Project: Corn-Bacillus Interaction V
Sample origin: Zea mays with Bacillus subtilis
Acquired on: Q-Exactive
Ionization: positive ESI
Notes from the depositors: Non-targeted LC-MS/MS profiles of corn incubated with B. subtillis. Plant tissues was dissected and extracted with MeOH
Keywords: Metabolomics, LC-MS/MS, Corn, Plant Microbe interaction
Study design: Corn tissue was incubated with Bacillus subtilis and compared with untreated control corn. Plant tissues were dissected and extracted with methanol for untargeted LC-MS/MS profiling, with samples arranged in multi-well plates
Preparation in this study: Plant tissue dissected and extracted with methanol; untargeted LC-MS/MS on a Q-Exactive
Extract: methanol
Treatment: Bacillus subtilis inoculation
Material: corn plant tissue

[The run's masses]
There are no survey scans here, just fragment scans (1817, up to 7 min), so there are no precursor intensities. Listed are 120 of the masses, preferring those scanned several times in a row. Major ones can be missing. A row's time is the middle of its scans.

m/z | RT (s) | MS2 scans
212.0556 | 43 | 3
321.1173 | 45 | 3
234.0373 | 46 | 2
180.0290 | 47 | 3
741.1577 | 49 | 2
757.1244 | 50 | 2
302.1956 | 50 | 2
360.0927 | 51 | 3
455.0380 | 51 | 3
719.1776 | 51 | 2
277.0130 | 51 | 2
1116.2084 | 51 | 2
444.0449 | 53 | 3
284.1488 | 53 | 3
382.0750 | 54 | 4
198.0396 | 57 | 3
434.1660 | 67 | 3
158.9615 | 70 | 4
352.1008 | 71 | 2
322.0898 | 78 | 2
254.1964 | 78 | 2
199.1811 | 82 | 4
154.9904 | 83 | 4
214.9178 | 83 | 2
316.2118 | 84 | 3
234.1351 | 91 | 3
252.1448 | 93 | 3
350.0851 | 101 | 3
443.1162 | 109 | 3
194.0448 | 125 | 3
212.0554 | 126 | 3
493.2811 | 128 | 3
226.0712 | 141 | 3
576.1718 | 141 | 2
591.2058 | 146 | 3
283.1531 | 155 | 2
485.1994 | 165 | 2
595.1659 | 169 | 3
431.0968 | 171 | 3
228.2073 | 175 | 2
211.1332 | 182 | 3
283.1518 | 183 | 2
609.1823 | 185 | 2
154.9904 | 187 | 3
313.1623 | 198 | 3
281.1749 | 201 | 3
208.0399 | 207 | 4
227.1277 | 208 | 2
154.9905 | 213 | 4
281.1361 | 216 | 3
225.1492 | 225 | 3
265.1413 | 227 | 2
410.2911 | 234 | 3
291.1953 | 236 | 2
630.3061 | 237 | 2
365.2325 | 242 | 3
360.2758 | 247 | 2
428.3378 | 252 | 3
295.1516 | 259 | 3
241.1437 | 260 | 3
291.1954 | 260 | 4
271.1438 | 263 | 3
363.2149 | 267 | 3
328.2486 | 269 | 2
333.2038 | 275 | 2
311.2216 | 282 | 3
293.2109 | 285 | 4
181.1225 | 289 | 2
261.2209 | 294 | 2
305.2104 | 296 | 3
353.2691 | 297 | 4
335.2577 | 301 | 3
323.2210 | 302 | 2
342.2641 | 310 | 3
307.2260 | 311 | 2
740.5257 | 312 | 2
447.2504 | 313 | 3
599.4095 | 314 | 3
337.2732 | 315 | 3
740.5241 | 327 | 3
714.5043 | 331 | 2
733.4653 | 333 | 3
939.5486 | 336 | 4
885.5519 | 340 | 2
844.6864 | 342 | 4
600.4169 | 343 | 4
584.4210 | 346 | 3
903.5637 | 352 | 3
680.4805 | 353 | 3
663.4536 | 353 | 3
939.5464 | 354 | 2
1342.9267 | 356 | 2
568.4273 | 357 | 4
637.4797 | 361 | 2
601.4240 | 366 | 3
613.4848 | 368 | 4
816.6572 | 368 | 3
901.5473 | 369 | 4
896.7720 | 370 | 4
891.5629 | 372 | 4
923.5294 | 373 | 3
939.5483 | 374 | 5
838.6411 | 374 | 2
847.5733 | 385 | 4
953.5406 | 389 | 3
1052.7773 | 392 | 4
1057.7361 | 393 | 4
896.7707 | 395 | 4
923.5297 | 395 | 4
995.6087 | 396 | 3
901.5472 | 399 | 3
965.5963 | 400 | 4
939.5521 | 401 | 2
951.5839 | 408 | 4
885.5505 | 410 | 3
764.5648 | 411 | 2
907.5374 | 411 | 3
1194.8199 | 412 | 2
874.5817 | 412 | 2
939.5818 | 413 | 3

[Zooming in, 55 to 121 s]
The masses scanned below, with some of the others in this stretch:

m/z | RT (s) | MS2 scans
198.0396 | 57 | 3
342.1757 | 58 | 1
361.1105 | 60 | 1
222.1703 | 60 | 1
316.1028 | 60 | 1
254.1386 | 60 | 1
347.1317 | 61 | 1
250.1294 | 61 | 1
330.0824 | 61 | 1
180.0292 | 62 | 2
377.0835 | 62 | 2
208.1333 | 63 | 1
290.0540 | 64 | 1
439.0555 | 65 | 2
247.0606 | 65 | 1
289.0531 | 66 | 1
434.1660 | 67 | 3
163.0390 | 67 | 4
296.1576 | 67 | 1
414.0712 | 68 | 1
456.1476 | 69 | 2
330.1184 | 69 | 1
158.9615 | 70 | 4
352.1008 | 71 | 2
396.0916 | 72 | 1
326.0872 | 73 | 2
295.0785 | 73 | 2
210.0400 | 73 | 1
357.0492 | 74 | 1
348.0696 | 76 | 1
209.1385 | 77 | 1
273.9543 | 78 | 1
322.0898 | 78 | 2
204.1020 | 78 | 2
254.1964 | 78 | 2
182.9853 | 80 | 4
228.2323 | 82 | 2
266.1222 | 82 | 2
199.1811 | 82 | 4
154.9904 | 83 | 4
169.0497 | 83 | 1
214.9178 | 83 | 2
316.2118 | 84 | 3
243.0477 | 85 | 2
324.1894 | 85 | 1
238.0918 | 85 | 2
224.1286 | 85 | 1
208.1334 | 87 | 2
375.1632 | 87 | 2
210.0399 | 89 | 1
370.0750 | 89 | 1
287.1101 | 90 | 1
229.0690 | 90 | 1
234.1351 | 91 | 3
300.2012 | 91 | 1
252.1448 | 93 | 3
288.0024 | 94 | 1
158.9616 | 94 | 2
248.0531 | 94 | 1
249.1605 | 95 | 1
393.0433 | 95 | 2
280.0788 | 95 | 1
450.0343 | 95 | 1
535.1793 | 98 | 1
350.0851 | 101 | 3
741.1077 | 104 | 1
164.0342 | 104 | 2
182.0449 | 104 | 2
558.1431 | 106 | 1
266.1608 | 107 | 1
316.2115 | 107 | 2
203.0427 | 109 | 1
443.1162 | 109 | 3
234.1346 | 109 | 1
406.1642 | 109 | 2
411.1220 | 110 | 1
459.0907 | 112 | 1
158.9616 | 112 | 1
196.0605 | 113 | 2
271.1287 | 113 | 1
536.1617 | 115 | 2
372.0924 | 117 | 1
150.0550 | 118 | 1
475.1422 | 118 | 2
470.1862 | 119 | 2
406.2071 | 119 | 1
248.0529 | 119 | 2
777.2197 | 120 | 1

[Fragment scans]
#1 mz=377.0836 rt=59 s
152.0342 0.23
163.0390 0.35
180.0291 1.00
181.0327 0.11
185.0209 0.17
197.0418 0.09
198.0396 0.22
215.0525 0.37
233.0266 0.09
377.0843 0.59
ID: Best ion formula, uncertain: C16H18NaO9+.

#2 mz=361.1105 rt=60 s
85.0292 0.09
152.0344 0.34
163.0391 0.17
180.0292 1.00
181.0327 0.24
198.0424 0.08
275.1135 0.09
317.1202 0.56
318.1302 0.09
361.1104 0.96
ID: Best ion formula, uncertain: C13H22NaO10+. This scan alone may not settle the call.

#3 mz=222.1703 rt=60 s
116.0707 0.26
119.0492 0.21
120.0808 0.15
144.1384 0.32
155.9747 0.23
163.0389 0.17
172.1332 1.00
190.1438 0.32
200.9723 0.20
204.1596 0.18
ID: Best ion formula, uncertain: C10H24NO4+. This ion alone may not settle the call. Estimated probability 0.62.
Fragment ions:
m/z 172.1332 C9H18NO2+
m/z 190.1438 C9H20NO3+ loss of CH4O
m/z 204.1596 C10H22NO3+ loss of H2O

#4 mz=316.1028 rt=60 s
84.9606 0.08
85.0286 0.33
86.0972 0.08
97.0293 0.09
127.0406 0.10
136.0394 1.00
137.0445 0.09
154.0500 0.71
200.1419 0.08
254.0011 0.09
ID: Likely formula C13H17NO8 ([M+H]+, ion C13H18NO8+). Estimated probability 0.99.
Fragment ions:
m/z 85.0286 C4H5O2+
m/z 86.0972 C5H12N+
m/z 97.0293 C5H5O2+
m/z 136.0394 C7H6NO2+
m/z 154.0500 C7H8NO3+

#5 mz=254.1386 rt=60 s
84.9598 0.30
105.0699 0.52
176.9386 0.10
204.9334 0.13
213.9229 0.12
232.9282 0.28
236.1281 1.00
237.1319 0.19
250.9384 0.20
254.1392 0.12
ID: Likely formula C13H19NO4 ([M+H]+, ion C13H20NO4+). Estimated probability 0.90. Likely class: Benzene and substituted derivatives.
Fragment ions:
m/z 105.0699 C8H9+
m/z 236.1281 C13H18NO3+ loss of H2O
m/z 254.1392 precursor

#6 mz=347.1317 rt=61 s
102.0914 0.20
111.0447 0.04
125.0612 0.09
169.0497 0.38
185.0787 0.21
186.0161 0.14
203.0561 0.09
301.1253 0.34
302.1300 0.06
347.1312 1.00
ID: Likely formula C13H24O9 ([M+Na]+, ion C13H24NaO9+). This scan alone may not settle the call. Estimated probability 0.92.
Fragment ions:
m/z 111.0447 C6H7O2+
m/z 169.0497 C8H9O4+
m/z 185.0787 C7H14NaO4+
m/z 186.0161 C7H6O6+•
m/z 301.1253 C12H22NaO7+ loss of CH2O2
m/z 347.1312 precursor

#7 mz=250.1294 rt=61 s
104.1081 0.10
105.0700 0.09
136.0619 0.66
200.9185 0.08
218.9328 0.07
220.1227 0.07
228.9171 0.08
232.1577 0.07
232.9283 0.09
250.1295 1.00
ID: Small ions: 136.0619 C5H6N5+. Often a marker: 136.0619 (protonated adenine); isomers are possible. No formula scored well. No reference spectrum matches.

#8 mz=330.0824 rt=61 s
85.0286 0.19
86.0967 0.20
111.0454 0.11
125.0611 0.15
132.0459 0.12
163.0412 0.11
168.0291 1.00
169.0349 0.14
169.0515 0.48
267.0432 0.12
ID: Best ion formula, uncertain: C13H16NO9+. Estimated probability 0.65.
Fragment ions:
m/z 85.0286 C4H5O2+
m/z 86.0967 C5H12N+
m/z 168.0291 C7H6NO4+
m/z 169.0515 C11H7NO+•

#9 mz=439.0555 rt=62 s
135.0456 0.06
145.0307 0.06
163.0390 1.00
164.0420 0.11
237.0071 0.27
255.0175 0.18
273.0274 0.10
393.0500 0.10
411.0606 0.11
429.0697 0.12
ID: Probably not a sample metabolite as such: calcium adduct ion, CaC17H19O11+. Estimated probability 0.75.

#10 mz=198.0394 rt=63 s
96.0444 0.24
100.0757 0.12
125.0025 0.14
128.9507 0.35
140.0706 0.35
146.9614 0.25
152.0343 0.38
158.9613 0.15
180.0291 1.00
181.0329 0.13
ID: Likely formula C8H7NO5 ([M+H]+, ion C8H8NO5+). Estimated probability 0.86.
Fragment ions:
m/z 96.0444 C5H6NO+
m/z 152.0343 C7H6NO3+ loss of CH2O2
m/z 180.0291 C8H6NO4+ loss of H2O

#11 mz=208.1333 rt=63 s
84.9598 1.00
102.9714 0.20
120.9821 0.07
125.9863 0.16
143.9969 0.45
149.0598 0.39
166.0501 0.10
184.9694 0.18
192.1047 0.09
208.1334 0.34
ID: Best ion formula, uncertain: C12H18NO2+. Much of the strong signal is not assigned to this ion.

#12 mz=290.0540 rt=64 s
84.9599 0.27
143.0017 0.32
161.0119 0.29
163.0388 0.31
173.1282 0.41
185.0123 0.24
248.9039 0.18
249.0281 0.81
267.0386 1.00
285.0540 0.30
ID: Probably not a sample metabolite as such: calcium adduct ion, CaC10H15N2O4Na+. Estimated probability 0.55.

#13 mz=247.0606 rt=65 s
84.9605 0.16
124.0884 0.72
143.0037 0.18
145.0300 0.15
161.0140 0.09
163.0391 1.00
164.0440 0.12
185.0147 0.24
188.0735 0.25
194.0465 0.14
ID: Likely formula C13H10O5 ([M+H]+, ion C13H11O5+). Much of the strong signal is not assigned to this ion.

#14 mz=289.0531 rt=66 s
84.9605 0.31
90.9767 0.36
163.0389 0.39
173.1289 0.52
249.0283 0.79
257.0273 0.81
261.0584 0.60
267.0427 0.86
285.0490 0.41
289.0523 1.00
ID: Probably not a sample metabolite as such: iron adduct ion, FeC11H20NO2Cl+. Estimated probability 0.84.

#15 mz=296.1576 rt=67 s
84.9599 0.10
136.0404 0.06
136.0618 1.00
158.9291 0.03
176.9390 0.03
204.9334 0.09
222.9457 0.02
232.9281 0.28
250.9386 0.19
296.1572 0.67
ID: Best ion formula, uncertain: C12H23N3NaO4+. This ion alone may not settle the call.

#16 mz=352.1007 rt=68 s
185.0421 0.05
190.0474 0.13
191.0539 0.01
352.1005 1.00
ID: Likely formula C14H19NO8 ([M+Na]+, ion C14H19NNaO8+). Estimated probability 0.71.
Fragment ions:
m/z 185.0421 C6H10NaO5+
m/z 190.0474 C8H9NNaO3+
m/z 352.1005 precursor
Structure candidates for C14H19NO8 [M+Na]+, most likely first:
Lithospermoside, N#CC=C1C=CC(O)C(O)C1OC1OC(CO)C(O)C(O)C1O, p=10%
other, p=90%

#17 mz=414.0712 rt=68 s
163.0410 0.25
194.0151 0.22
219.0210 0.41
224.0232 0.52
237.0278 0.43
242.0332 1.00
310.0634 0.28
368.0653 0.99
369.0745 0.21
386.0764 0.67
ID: Precursor loses CO to 386.0764, CH2O2 to 368.0653. No formula scored well. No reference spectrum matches.

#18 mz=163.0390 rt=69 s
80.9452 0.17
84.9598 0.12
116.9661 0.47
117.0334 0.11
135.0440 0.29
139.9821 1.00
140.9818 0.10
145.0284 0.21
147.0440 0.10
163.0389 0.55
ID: Best ion formula, uncertain: C9H7O3+. Much of the strong signal is not assigned to this ion.

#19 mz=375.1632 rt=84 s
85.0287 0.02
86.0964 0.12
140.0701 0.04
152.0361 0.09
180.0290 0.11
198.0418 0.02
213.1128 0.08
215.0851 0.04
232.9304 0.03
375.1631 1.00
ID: Small ions: 86.0964 C5H12N+, 85.0287 C4H5O2+. Often a marker: 86.0964 (leucine or isoleucine immonium); isomers are possible. No formula scored well. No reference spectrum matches.

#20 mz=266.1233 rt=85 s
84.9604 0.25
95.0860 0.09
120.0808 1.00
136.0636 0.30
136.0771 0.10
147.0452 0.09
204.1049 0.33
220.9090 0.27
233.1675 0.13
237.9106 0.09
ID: Small ions: 95.0860 C7H11+. No formula scored well. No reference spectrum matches.

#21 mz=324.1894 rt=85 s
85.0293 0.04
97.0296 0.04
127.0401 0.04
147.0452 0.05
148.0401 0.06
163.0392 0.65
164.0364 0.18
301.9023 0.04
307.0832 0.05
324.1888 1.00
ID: Likely formula C14H27N3O4 ([M+Na]+, ion C14H27N3NaO4+). This ion alone may not settle the call. Estimated probability 0.93.
Fragment ions:
m/z 85.0293 C4H5O2+
m/z 148.0401 C8H6NO2+
m/z 163.0392 C9H7O3+
m/z 324.1888 precursor

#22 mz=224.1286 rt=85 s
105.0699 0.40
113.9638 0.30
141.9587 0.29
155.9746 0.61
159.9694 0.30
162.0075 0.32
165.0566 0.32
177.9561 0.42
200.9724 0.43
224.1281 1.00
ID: Best ion formula, uncertain: C12H18NO3+. The call may need more than this one scan. Much of the strong signal is not assigned to this ion.

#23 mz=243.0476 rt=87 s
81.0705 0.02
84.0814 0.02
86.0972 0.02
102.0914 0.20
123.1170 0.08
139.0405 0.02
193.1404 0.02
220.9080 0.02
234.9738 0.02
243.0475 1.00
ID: No formula scored well. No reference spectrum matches.

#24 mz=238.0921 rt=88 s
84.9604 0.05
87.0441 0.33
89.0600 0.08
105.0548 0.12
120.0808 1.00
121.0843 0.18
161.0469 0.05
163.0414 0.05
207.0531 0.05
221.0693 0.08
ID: Best ion formula, uncertain: C8H16NO7+.

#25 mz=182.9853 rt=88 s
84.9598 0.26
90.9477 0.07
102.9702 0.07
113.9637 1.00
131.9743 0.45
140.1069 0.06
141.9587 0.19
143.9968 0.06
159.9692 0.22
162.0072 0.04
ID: Reads as inorganic or metal-containing ion. Estimated probability 0.80.

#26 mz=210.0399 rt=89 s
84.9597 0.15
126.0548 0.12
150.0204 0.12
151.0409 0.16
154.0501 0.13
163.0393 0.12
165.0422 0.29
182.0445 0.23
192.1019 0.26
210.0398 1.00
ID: Composition C9H8NO5+; not identified further. This scan alone may not settle the call.

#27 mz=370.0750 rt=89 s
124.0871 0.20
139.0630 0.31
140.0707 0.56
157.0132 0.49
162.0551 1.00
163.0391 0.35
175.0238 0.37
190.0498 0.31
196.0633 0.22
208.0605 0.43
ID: Likely formula C15H15NO10 ([M+H]+, ion C15H16NO10+). This scan alone may not settle the call. Estimated probability 0.72.
Fragment ions:
m/z 139.0630 C7H9NO2+•
m/z 140.0707 C7H10NO2+
m/z 157.0132 C6H5O5+
m/z 162.0551 C9H8NO2+
m/z 163.0391 C9H7O3+
m/z 175.0238 C6H7O6+
m/z 190.0498 C10H8NO3+
m/z 208.0605 C10H10NO4+

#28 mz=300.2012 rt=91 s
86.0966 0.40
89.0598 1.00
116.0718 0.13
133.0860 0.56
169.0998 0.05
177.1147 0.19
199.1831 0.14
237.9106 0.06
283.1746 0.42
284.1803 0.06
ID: Composition C12H30NO7+; not identified further. Estimated probability 1.00.
Fragment ions:
m/z 89.0598 C4H9O2+
m/z 133.0860 C6H13O3+
m/z 283.1746 C12H27O7+ loss of NH3

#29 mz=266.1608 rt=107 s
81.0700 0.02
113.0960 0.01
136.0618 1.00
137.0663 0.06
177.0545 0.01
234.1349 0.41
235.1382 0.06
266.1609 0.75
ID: Likely formula C12H19N5O2 ([M+H]+, ion C12H20N5O2+). Estimated probability 0.98. Likely class: Imidazopyrimidines.
Fragment ions:
m/z 136.0618 C5H6N5+
m/z 234.1349 C11H16N5O+ loss of CH4O
m/z 266.1609 precursor

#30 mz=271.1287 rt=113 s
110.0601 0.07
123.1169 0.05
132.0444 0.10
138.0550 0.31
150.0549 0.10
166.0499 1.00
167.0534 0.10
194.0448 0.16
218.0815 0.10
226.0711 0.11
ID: Best ion formula, uncertain: C12H19N2O5+. Estimated probability 0.52.
Fragment ions:
m/z 110.0601 C6H8NO+
m/z 123.1169 C9H15+
m/z 132.0444 C8H6NO+
m/z 138.0550 C7H8NO2+
m/z 150.0549 C8H8NO2+
m/z 166.0499 C8H8NO3+
m/z 194.0448 C9H8NO4+
m/z 218.0815 C12H12NO3+ loss of 2 H2O + NH3
m/z 226.0711 C10H12NO5+ loss of C2H7N
Structure candidates for C12H15NO5 [M+NH4]+, most likely first:
CCOC1Oc2cc(OC)ccc2N(OC)C1=O (in silico), p=11%
other, p=89%

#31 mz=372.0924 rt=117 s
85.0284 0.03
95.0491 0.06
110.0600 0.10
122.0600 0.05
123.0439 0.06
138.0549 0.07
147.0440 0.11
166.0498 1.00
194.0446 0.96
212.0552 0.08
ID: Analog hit: DIMBOA + O-Hex | COc1ccc2c(c1)OC(OC1OC(CO)C(O)C(O)C1O)C(=O)N2O | [M+H]+ | delta -2.0157 | -H2. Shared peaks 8, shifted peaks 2. Likely C15H17NO10, observed as [M+H]+. Treat the relationship as a lead only.
Fragment ions:
m/z 85.0284 C4H5O2+
m/z 95.0491 C6H7O+
m/z 110.0600 C6H8NO+
m/z 122.0600 C7H8NO+
m/z 138.0549 C7H8NO2+
m/z 166.0498 C8H8NO3+
m/z 194.0446 C9H8NO4+
m/z 212.0552 C9H10NO5+

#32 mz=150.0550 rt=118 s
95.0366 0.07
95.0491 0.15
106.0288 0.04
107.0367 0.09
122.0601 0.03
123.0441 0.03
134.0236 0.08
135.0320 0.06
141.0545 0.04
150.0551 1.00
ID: Composition C8H8NO2+; not identified further. Estimated probability 1.00.
Fragment ions:
m/z 95.0366 C5H5NO+•
m/z 95.0491 C6H7O+ loss of C2HNO
m/z 106.0288 C6H4NO+ loss of C2H4O
m/z 107.0367 C6H5NO+•
m/z 122.0601 C7H8NO+ loss of CO
m/z 123.0441 C7H7O2+ loss of HCN
m/z 134.0236 C7H4NO2+ loss of CH4
m/z 135.0320 C7H5NO2+•
m/z 150.0551 precursor

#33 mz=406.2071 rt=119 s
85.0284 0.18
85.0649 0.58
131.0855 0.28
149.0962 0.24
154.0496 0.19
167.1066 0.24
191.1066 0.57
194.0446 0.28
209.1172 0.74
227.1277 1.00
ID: Composition C18H32NO9+; not identified further. Estimated probability 0.91. Likely class: Fatty Acyls.
Fragment ions:
m/z 85.0284 C4H5O2+
m/z 85.0649 C5H9O+
m/z 131.0855 C10H11+
m/z 149.0962 C10H13O+
m/z 154.0496 C7H8NO3+
m/z 167.1066 C10H15O2+
m/z 191.1066 C12H15O2+
m/z 194.0446 C9H8NO4+
m/z 209.1172 C12H17O3+
m/z 227.1277 C12H19O4+

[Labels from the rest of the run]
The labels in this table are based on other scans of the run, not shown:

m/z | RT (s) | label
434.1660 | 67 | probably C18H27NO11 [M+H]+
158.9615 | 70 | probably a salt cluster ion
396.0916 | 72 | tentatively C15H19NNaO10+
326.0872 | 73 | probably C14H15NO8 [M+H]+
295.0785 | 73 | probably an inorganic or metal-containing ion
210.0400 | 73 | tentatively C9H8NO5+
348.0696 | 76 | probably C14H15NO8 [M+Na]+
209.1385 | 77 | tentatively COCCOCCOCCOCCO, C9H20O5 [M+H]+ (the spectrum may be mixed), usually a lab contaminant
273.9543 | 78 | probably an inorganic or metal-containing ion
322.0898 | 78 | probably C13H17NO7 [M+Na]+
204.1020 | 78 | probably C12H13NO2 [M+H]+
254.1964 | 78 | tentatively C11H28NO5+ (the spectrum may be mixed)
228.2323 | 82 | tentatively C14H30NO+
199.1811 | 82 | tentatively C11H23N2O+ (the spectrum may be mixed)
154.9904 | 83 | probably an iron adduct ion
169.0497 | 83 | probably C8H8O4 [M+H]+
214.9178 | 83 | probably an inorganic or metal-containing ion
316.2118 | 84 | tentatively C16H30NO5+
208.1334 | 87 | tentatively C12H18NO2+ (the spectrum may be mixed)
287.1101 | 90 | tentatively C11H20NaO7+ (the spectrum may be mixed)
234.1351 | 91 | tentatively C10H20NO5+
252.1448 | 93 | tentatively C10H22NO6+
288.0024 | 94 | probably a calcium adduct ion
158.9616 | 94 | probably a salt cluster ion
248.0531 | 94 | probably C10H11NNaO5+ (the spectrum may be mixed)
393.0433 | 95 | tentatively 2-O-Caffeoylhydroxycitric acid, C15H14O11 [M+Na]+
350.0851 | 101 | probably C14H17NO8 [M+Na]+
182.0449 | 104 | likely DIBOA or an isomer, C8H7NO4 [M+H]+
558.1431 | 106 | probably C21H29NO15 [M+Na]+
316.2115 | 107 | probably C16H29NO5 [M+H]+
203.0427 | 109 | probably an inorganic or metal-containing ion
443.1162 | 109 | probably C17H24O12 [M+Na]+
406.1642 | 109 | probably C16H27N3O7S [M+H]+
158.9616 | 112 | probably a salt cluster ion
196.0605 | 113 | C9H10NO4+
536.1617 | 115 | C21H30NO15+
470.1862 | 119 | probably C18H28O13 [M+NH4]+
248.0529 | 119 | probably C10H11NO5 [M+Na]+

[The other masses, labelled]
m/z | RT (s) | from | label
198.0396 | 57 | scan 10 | probably C8H7NO5 [M+H]+
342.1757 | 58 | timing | probably [M+NH4]+ of the molecule that gives 347.1317 (C13H24O9)
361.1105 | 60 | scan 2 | tentatively C13H22NaO10+
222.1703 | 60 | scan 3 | tentatively C10H24NO4+
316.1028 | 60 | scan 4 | probably C13H17NO8 [M+H]+
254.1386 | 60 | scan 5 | probably C13H19NO4 [M+H]+
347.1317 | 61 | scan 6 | probably C13H24O9 [M+Na]+
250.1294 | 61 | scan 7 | not assigned
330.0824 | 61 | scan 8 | tentatively C13H16NO9+
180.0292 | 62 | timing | probably [M+H-H2O]+ of the molecule that gives 198.0396 (C8H7NO5)
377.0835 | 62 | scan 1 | tentatively C16H18NaO9+
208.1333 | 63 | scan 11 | tentatively C12H18NO2+ (the spectrum may be mixed)
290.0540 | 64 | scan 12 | probably a calcium adduct ion
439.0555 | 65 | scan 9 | probably a calcium adduct ion
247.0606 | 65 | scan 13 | probably C13H10O5 [M+H]+ (the spectrum may be mixed)
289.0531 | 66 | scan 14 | probably an iron adduct ion
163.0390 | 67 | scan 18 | tentatively C9H7O3+ (the spectrum may be mixed)
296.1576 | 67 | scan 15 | tentatively C12H23N3NaO4+
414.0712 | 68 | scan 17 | not assigned
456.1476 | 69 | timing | probably [M+Na]+ of the molecule that gives 434.1660 (C18H27NO11)
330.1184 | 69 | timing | probably [M+H]+ of the molecule that gives 352.1008 (C14H19NO8)
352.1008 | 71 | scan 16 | probably C14H19NO8 [M+Na]+
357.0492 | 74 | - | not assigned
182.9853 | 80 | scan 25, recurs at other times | probably an inorganic or metal-containing ion (perhaps background, or a peak's tail)
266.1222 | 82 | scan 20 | not assigned
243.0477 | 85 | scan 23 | not assigned
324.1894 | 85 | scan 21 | probably C14H27N3O4 [M+Na]+
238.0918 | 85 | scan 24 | tentatively C8H16NO7+
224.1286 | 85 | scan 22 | tentatively C12H18NO3+ (the spectrum may be mixed)
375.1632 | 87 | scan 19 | not assigned
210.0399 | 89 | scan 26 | probably C9H8NO5+
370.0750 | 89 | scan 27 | probably C15H15NO10 [M+H]+
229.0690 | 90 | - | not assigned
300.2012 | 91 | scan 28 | C12H30NO7+
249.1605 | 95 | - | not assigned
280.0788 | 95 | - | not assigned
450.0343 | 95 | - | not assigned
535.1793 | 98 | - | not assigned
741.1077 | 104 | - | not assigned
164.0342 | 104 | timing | probably [M+H-H2O]+ of the molecule that gives 182.0449 (likely DIBOA or an isomer)
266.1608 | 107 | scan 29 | probably C12H19N5O2 [M+H]+
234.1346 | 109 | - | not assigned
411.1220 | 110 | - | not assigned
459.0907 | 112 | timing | probably [M+K]+ of the molecule that gives 443.1162 (C17H24O12)
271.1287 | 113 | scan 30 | tentatively C12H19N2O5+
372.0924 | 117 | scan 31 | probably C15H17NO10 [M+H]+
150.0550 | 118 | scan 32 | C8H8NO2+
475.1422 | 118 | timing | probably [M+Na]+ of the molecule that gives 470.1862 (C18H28O13)
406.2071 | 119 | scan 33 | C18H32NO9+
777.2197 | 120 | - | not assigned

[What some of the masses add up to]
- At 57 s, 2 masses probably come from one molecule, C8H7NO5: 198.0396 [M+H]+ and 180.0292 [M+H-H2O]+.
- At 61 s, 2 masses probably come from one molecule, C13H24O9: 347.1317 [M+Na]+ and 342.1757 [M+NH4]+.
- At 67 s, 2 masses probably come from one molecule, C18H27NO11: 434.1660 [M+H]+ and 456.1476 [M+Na]+.
- At 71 s, 2 masses probably come from one molecule, C14H19NO8: 352.1008 [M+Na]+ and 330.1184 [M+H]+.
- At 104 s, 2 masses probably come from one molecule, likely DIBOA or an isomer (C8H7NO4): 182.0449 [M+H]+ and 164.0342 [M+H-H2O]+.
- At 109 s, 2 masses probably come from one molecule, C17H24O12: 443.1162 [M+Na]+ and 459.0907 [M+K]+.
- At 119 s, 2 masses probably come from one molecule, C18H28O13: 470.1862 [M+NH4]+ and 475.1422 [M+Na]+.